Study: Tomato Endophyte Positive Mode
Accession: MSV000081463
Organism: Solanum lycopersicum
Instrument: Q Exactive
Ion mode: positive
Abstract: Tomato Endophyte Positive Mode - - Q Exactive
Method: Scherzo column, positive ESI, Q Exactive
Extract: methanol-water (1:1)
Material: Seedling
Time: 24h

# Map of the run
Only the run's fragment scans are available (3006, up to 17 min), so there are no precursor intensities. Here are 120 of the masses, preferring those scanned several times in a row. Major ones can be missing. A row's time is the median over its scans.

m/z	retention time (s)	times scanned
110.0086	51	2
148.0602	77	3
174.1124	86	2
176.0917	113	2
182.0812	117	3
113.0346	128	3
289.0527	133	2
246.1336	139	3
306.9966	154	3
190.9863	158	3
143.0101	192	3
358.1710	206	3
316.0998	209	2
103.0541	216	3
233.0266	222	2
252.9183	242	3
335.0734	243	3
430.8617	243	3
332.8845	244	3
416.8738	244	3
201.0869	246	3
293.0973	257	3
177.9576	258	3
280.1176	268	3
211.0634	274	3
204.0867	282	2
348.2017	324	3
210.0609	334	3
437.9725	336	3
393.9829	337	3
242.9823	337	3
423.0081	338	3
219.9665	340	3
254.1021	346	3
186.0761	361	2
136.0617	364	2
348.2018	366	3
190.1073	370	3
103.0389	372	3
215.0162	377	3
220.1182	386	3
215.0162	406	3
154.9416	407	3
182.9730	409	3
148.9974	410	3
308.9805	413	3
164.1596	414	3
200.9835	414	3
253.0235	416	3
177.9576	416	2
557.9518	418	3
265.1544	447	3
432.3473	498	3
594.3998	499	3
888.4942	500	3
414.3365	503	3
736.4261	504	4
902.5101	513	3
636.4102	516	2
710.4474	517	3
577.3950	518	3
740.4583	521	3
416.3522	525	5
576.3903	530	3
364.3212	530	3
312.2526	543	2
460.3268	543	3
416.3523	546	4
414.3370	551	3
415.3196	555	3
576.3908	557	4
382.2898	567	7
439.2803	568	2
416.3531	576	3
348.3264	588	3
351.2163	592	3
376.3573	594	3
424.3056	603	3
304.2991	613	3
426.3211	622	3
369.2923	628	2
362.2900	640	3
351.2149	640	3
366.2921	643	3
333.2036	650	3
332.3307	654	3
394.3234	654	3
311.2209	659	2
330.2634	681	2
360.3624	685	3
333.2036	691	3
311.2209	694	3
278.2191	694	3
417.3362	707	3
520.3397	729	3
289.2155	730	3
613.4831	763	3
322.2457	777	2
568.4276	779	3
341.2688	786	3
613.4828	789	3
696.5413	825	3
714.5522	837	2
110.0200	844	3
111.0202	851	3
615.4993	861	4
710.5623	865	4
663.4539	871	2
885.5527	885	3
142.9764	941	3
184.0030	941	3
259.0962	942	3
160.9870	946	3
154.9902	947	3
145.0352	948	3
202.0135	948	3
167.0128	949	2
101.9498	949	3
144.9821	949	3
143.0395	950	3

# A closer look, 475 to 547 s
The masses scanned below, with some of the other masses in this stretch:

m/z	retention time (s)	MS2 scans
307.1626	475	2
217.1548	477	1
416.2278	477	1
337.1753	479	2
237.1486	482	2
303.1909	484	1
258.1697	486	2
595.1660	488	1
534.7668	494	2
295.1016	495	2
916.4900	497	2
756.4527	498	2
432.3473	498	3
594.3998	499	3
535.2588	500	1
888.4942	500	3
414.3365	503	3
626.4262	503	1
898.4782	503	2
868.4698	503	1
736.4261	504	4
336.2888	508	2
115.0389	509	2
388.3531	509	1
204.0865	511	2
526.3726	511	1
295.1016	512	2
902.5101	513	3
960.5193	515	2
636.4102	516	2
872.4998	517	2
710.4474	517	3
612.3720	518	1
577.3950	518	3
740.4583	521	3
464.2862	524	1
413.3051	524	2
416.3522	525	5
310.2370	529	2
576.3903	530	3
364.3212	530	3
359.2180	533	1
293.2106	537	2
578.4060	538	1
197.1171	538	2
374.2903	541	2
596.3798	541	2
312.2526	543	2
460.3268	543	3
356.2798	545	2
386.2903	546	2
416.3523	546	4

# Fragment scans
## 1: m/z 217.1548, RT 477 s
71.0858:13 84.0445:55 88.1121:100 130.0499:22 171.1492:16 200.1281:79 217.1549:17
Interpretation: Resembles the [M+H]+ spectrum of Theanine (CCNC(=O)CCC(N)C(=O)O, m/z 175.1077); the precursor differs by +C3H6. That gives C10H20N2O3 ([M+H]+). The link is tentative.
Peaks: 84.0445 C4H6NO+; 88.1121 C5H14N+; 130.0499 C5H8NO3+; 171.1492 C9H19N2O+; 200.1281 C10H18NO3+; 217.1549 precursor

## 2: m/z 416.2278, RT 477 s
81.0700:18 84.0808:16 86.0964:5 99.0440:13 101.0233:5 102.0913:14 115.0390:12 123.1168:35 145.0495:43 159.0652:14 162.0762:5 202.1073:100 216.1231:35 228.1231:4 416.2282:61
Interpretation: Ion C20H34NO8+, likely [M+H]+ of C20H33NO8; structure open. (p = 0.93).
Peaks: 81.0700 C6H9+; 84.0808 C5H10N+; 86.0964 C5H12N+; 99.0440 C5H7O2+; 101.0233 C4H5O3+; 102.0913 C5H12NO+; 115.0390 C5H7O3+; 123.1168 C9H15+; 145.0495 C6H9O4+; 159.0652 C7H11O4+; 162.0762 C6H12NO4+; 202.1073 C9H16NO4+; 216.1231 C10H18NO4+; 228.1231 C11H18NO4+; 416.2282 precursor

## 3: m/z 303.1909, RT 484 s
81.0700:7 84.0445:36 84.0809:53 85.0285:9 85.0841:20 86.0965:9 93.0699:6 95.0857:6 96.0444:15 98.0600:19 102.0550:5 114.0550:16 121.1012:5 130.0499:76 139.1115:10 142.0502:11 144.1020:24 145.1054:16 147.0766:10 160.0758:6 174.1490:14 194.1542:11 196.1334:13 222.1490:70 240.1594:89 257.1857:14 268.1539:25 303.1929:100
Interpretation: Ion formula probably C14H27N2O5+. This ion alone may not settle the call. (p = 0.54).
Peaks: 81.0700 C6H9+; 84.0445 C4H6NO+; 84.0809 C5H10N+; 85.0285 C4H5O2+; 86.0965 C5H12N+; 93.0699 C7H9+; 95.0857 C7H11+; 96.0444 C5H6NO+; 98.0600 C5H8NO+; 102.0550 C4H8NO2+; 114.0550 C5H8NO2+; 121.1012 C9H13+; 130.0499 C5H8NO3+; 139.1115 C9H15O+; 142.0502 C6H8NO3+; 144.1020 C7H14NO2+; 147.0766 C5H11N2O3+; 160.0758 C10H10NO+; 174.1490 C9H20NO2+; 194.1542 C12H20NO+; 196.1334 C11H18NO2+; 222.1490 C13H20NO2+; 240.1594 C13H22NO3+; 257.1857 C13H25N2O3+; 268.1539 C14H22NO4+; 303.1929 precursor

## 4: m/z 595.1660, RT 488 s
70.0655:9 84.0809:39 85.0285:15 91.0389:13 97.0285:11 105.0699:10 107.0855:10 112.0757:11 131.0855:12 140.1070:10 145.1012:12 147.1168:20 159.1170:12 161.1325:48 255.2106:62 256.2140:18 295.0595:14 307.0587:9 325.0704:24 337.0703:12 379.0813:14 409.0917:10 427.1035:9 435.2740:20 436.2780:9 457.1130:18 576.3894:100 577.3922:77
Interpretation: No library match. No confident formula. By mass alone: 161.1325 C12H17+, 159.1170 C12H15+, 147.1168 C11H15+, 145.1012 C11H13+, 140.1070 C8H14NO+, 131.0855 C10H11+, 112.0757 C6H10NO+, 107.0855 C8H11+, 105.0699 C8H9+, 97.0285 C5H5O2+, 91.0389 C3H7O3+, 85.0285 C4H5O2+, 84.0809 C5H10N+, 70.0655 C4H8N+. Commonly read as 84.0809 (lysine or pipecolate immonium), though other structures fit.

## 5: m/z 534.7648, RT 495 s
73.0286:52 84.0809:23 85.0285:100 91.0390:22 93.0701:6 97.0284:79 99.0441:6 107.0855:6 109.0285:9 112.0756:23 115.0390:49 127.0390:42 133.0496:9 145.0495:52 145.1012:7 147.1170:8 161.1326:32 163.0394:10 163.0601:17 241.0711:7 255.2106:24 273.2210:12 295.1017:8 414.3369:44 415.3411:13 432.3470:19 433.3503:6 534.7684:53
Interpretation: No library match. No confident formula. By mass alone: 161.1326 C12H17+, 147.1170 C11H15+, 145.1012 C11H13+, 133.0496 C5H9O4+, 127.0390 C6H7O3+, 115.0390 C5H7O3+, 112.0756 C6H10NO+, 109.0285 C6H5O2+, 107.0855 C8H11+, 99.0441 C5H7O2+, 97.0284 C5H5O2+, 93.0701 C7H9+, 91.0390 C3H7O3+, 85.0285 C4H5O2+, 84.0809 C5H10N+, 73.0286 C3H5O2+. Commonly read as 84.0809 (lysine or pipecolate immonium), though other structures fit.

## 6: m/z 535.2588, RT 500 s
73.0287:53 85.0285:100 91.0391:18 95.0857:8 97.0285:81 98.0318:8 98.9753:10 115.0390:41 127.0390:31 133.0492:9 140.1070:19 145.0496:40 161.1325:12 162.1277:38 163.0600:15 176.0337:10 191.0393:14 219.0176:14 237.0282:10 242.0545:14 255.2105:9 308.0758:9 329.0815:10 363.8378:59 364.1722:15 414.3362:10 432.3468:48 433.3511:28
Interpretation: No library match. No confident formula. By mass alone: 162.1277 C11H16N+, 161.1325 C12H17+, 145.0496 C6H9O4+, 140.1070 C8H14NO+, 127.0390 C6H7O3+, 115.0390 C5H7O3+, 97.0285 C5H5O2+, 95.0857 C7H11+, 91.0391 C3H7O3+, 85.0285 C4H5O2+, 73.0287 C3H5O2+.

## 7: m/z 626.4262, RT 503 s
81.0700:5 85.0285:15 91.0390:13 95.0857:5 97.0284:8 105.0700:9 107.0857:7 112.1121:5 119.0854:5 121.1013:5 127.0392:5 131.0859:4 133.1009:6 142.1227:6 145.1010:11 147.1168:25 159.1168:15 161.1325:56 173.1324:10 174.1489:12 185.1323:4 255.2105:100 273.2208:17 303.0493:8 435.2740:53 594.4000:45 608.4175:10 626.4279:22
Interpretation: Ion C34H60NO9+, likely [M+H]+ of C34H59NO9; structure open. (p = 0.91). Likely class: Steroids and steroid derivatives.
Peaks: 81.0700 C6H9+; 85.0285 C4H5O2+; 91.0390 C3H7O3+; 95.0857 C7H11+; 97.0284 C5H5O2+; 105.0700 C8H9+; 107.0857 C8H11+; 112.1121 C7H14N+; 119.0854 C9H11+; 121.1013 C9H13+; 127.0392 C6H7O3+; 131.0859 C10H11+; 133.1009 C10H13+; 142.1227 C8H16NO+; 145.1010 C11H13+; 147.1168 C11H15+; 159.1168 C12H15+; 161.1325 C12H17+; 173.1324 C13H17+; 174.1489 C9H20NO2+; 185.1323 C14H17+; 255.2105 C19H27+; 273.2208 C19H29O+; 435.2740 C25H39O6+; 594.4000 C33H56NO8+; 608.4175 C34H58NO8+; 626.4279 precursor

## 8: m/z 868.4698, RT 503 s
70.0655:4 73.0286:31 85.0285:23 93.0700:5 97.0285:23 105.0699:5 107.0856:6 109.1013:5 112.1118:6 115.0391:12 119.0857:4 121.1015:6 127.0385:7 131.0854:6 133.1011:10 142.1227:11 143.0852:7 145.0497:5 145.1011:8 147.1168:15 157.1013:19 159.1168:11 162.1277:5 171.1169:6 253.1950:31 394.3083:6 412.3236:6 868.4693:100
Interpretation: Ion formula probably C44H70NO16+. (p = 0.69).
Peaks: 70.0655 C4H8N+; 73.0286 C3H5O2+; 85.0285 C4H5O2+; 93.0700 C7H9+; 97.0285 C5H5O2+; 105.0699 C8H9+; 107.0856 C8H11+; 109.1013 C8H13+; 112.1118 C7H14N+; 115.0391 C5H7O3+; 119.0857 C9H11+; 121.1015 C9H13+; 127.0385 C6H7O3+; 131.0854 C10H11+; 133.1011 C10H13+; 142.1227 C8H16NO+; 143.0852 C11H11+; 145.0497 C6H9O4+; 145.1011 C11H13+; 147.1168 C11H15+; 157.1013 C12H13+; 159.1168 C12H15+; 162.1277 C11H16N+; 171.1169 C13H15+; 253.1950 C19H25+; 394.3083 C24H42O4+•; 868.4693 precursor

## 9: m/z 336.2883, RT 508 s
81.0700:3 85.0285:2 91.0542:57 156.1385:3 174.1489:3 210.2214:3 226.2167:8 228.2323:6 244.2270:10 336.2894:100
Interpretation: Ion C21H38NO2+, likely [M]+ of C21H38NO2; structure open. (p = 0.89). Likely class: Benzene and substituted derivatives.
Peaks: 81.0700 C6H9+; 85.0285 C4H5O2+; 91.0542 C7H7+; 156.1385 C9H18NO+; 174.1489 C9H20NO2+; 210.2214 C14H28N+; 226.2167 C14H28NO+; 228.2323 C14H30NO+; 244.2270 C14H30NO2+; 336.2894 precursor
Chance of each structure for C21H38NO2 [M]+: 18% C[N+](C)(CCCCCCCCCCC(O)CO)Cc1ccccc1 (in silico); 82% something else

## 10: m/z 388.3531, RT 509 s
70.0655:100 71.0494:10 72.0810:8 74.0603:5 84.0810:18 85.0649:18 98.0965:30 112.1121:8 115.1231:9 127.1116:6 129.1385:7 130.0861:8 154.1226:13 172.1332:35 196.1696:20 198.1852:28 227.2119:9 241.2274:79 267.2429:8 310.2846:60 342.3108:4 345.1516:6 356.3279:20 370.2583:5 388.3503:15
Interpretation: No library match. Ranked ion formulas (unconfirmed): C21H46N3O3+ 0.13. Mass differences fit CH4O to 356.3279. By mass alone: 172.1332 C9H18NO2+, 154.1226 C9H16NO+, 130.0861 C6H12NO2+, 129.1385 C7H17N2+, 127.1116 C8H15O+, 115.1231 C6H15N2+, 112.1121 C7H14N+, 98.0965 C6H12N+, 85.0649 C5H9O+, 84.0810 C5H10N+, 72.0810 C4H10N+, 71.0494 C4H7O+, 70.0655 C4H8N+. Commonly read as 84.0810 (lysine or pipecolate immonium), 70.0655 (proline immonium), though other structures fit.

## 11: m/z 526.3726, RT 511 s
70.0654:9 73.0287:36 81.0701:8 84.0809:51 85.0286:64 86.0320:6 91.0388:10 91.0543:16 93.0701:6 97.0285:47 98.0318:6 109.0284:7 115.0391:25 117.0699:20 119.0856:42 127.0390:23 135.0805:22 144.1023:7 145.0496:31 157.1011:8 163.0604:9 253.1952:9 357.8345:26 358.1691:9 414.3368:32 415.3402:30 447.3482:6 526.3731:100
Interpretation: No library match. Ranked ion formulas (unconfirmed): C29H52NO7+ 0.62. Assuming C29H52NO7+: peaks explained: 447.3482 C28H47O4+, 415.3402 C24H47O5+, 414.3368 C27H44NO2+, 253.1952 C19H25+, 163.0604 C6H11O5+, 157.1011 C12H13+, 145.0496 C6H9O4+, 144.1023 C7H14NO2+, 135.0805 C9H11O+, 127.0390 C6H7O3+, 119.0856 C9H11+, 117.0699 C9H9+, 115.0391 C5H7O3+, 109.0284 C6H5O2+, 97.0285 C5H5O2+, 93.0701 C7H9+, 91.0543 C7H7+, 91.0388 C3H7O3+, 85.0286 C4H5O2+, 84.0809 C5H10N+, 81.0701 C6H9+, 73.0287 C3H5O2+, 70.0654 C4H8N+.

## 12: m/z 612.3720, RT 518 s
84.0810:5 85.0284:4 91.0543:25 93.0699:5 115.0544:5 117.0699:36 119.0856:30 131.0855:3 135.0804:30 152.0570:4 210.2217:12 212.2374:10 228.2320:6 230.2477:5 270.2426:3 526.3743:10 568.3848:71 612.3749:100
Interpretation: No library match. Ranked ion formulas (unconfirmed): C32H54NO10+ 0.26. By mass alone: 135.0804 C9H11O+, 119.0856 C9H11+, 117.0699 C9H9+, 115.0544 C9H7+, 93.0699 C7H9+, 91.0543 C7H7+, 85.0284 C4H5O2+, 84.0810 C5H10N+. Commonly read as 91.0543 (benzyl or tropylium), though other structures fit.

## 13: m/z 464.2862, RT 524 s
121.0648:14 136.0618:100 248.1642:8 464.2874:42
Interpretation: Ion C23H38N5O5+, likely [M+H]+ of C23H37N5O5; structure open. (p = 0.70).
Peaks: 121.0648 C8H9O+; 136.0618 C5H6N5+; 248.1642 C15H22NO2+; 464.2874 precursor

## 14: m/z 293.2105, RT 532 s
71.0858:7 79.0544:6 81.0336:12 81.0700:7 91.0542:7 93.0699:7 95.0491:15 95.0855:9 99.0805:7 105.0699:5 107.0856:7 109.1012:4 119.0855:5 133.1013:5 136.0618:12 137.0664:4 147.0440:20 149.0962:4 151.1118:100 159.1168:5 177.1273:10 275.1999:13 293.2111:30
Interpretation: Ion formula C18H29O3+; adduct and structure open. (p = 1.00).
Peaks: 71.0858 C5H11+; 79.0544 C6H7+; 81.0336 C5H5O+; 81.0700 C6H9+; 91.0542 C7H7+; 93.0699 C7H9+; 95.0491 C6H7O+; 95.0855 C7H11+; 99.0805 C6H11O+; 105.0699 C8H9+; 107.0856 C8H11+; 109.1012 C8H13+; 119.0855 C9H11+; 133.1013 C10H13+; 147.0440 C9H7O2+; 149.0962 C10H13O+; 151.1118 C10H15O+; 159.1168 C12H15+; 177.1273 C12H17O+; 275.1999 C18H27O2+; 293.2111 precursor

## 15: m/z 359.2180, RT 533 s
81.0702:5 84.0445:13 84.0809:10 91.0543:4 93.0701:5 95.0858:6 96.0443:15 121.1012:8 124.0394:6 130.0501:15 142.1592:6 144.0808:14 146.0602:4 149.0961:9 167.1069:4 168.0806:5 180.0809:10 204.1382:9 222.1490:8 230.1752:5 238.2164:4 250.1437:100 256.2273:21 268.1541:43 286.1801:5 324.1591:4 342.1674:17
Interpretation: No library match. Ranked ion formulas (unconfirmed): C17H31N2O6+ 0.90. The first would be C17H30N2O6 as [M+H]+. Assuming C17H31N2O6+: assigned ions: 268.1541 C14H22NO4+, 256.2273 C15H30NO2+, 250.1437 C14H20NO3+, 238.2164 C15H28NO+, 230.1752 C12H24NO3+, 222.1490 C13H20NO2+, 180.0809 C13H10N+, 168.0806 C12H10N+, 167.1069 C10H15O2+, 149.0961 C10H13O+, 146.0602 C9H8NO+, 144.0808 C10H10N+, 142.1592 C9H20N+, 130.0501 C5H8NO3+, 124.0394 C6H6NO2+, 121.1012 C9H13+, 96.0443 C5H6NO+, 95.0858 C7H11+, 93.0701 C7H9+, 91.0543 C7H7+, 84.0809 C5H10N+, 84.0445 C4H6NO+, 81.0702 C6H9+. Mass differences fit C3H9NO2 to 268.1541.

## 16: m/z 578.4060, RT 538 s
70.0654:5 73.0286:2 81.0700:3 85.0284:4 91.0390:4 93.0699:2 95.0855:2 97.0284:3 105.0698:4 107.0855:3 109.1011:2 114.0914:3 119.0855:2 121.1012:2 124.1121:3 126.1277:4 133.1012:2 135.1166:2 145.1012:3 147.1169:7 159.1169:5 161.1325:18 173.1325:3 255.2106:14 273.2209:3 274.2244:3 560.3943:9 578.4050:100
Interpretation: Ion formula C33H56NO7+; adduct and structure open. (p = 1.00). Likely class: Steroids and steroid derivatives.
Peaks: 70.0654 C4H8N+; 73.0286 C3H5O2+; 81.0700 C6H9+; 85.0284 C4H5O2+; 91.0390 C3H7O3+; 93.0699 C7H9+; 95.0855 C7H11+; 97.0284 C5H5O2+; 105.0698 C8H9+; 107.0855 C8H11+; 109.1011 C8H13+; 114.0914 C6H12NO+; 119.0855 C9H11+; 121.1012 C9H13+; 124.1121 C8H14N+; 126.1277 C8H16N+; 133.1012 C10H13+; 135.1166 C10H15+; 145.1012 C11H13+; 147.1169 C11H15+; 159.1169 C12H15+; 161.1325 C12H17+; 173.1325 C13H17+; 255.2106 C19H27+; 273.2209 C19H29O+; 560.3943 C33H54NO6+; 578.4050 precursor

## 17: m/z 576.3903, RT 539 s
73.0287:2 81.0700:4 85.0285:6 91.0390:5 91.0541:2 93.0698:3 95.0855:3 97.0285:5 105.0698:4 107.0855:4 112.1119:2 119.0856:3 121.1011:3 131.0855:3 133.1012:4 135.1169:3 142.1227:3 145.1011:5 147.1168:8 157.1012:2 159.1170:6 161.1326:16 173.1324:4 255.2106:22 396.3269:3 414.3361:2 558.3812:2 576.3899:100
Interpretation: Ion C33H54NO7+, likely [M+H]+ of C33H53NO7; structure open. (p = 0.91). Likely class: Steroids and steroid derivatives.
Peaks: 73.0287 C3H5O2+; 81.0700 C6H9+; 85.0285 C4H5O2+; 91.0390 C3H7O3+; 91.0541 C7H7+; 93.0698 C7H9+; 95.0855 C7H11+; 97.0285 C5H5O2+; 105.0698 C8H9+; 107.0855 C8H11+; 112.1119 C7H14N+; 119.0856 C9H11+; 121.1011 C9H13+; 131.0855 C10H11+; 133.1012 C10H13+; 135.1169 C10H15+; 142.1227 C8H16NO+; 145.1011 C11H13+; 147.1168 C11H15+; 157.1012 C12H13+; 159.1170 C12H15+; 161.1326 C12H17+; 173.1324 C13H17+; 255.2106 C19H27+; 396.3269 C27H42NO+; 414.3361 C27H44NO2+; 558.3812 C33H52NO6+; 576.3899 precursor

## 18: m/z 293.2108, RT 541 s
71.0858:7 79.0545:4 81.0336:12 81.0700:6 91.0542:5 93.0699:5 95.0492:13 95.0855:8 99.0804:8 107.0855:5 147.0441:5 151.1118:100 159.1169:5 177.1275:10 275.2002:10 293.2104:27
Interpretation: Level 3: related to FA 18:3;O, with -H2 (-2.0157 Da). Formula C18H28O3, [M+H]+. The link is tentative.
Peaks: 71.0858 C5H11+; 79.0545 C6H7+; 81.0336 C5H5O+; 81.0700 C6H9+; 91.0542 C7H7+; 93.0699 C7H9+; 95.0492 C6H7O+; 95.0855 C7H11+; 99.0804 C6H11O+; 107.0855 C8H11+; 151.1118 C10H15O+; 159.1169 C12H15+; 177.1275 C12H17O+; 275.2002 C18H27O2+; 293.2104 precursor

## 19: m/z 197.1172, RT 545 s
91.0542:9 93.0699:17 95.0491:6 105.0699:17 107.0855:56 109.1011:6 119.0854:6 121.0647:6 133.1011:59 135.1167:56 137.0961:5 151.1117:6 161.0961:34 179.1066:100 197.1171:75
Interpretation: Level 2: Loliolide | C11H16O3 | [M+H]+ | C1C(O)CC2(C)OC(=O)C=C2C1(C)C. Compound class: Benzofurans.
Peaks: 91.0542 C7H7+; 93.0699 C7H9+; 95.0491 C6H7O+; 105.0699 C8H9+; 107.0855 C8H11+; 109.1011 C8H13+; 119.0854 C9H11+; 121.0647 C8H9O+; 133.1011 C10H13+; 135.1167 C10H15+; 137.0961 C9H13O+; 151.1117 C10H15O+; 161.0961 C11H13O+; 179.1066 C11H15O2+; 197.1171 precursor

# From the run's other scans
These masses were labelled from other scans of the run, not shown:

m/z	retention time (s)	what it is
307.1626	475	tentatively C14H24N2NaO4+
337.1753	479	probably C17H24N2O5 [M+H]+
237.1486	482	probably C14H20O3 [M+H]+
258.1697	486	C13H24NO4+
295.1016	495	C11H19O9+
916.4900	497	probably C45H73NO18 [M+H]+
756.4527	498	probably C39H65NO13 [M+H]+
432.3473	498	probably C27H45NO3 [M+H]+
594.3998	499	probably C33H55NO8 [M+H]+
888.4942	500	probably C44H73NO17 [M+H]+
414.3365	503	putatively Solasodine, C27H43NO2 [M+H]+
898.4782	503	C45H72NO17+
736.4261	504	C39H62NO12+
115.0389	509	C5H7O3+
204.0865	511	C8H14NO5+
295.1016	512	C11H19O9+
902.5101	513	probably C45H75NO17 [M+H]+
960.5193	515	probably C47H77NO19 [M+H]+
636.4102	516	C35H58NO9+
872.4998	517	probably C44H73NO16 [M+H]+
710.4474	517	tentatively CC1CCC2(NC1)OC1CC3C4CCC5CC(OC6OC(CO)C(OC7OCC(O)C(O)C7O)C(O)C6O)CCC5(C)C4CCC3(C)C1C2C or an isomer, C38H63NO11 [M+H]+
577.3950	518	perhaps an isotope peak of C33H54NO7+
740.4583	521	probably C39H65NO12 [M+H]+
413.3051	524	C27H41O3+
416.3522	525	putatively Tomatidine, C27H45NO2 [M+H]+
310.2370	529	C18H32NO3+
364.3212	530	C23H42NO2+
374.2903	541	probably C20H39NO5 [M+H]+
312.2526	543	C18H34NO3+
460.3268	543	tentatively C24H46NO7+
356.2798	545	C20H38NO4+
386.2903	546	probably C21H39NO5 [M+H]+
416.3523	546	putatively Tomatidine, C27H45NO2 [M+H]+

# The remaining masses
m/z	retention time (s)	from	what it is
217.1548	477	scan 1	probably C10H20N2O3 [M+H]+
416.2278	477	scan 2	probably C20H33NO8 [M+H]+
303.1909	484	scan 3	tentatively C14H27N2O5+
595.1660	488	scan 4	unknown
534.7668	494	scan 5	unknown
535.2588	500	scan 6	unknown
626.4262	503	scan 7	probably C34H59NO9 [M+H]+
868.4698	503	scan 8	tentatively C44H70NO16+
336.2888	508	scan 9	probably C21H38NO2 [M]+
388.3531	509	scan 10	unknown
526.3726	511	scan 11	unknown
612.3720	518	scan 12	unknown
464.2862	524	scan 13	probably C23H37N5O5 [M+H]+
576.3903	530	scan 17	probably C33H53NO7 [M+H]+
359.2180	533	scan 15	unknown
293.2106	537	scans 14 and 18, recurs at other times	probably C18H28O3 [M+H]+ (perhaps background, or a peak's tail)
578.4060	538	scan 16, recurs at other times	C33H56NO7+ (perhaps background, or a peak's tail)
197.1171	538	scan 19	putatively Loliolide, C11H16O3 [M+H]+
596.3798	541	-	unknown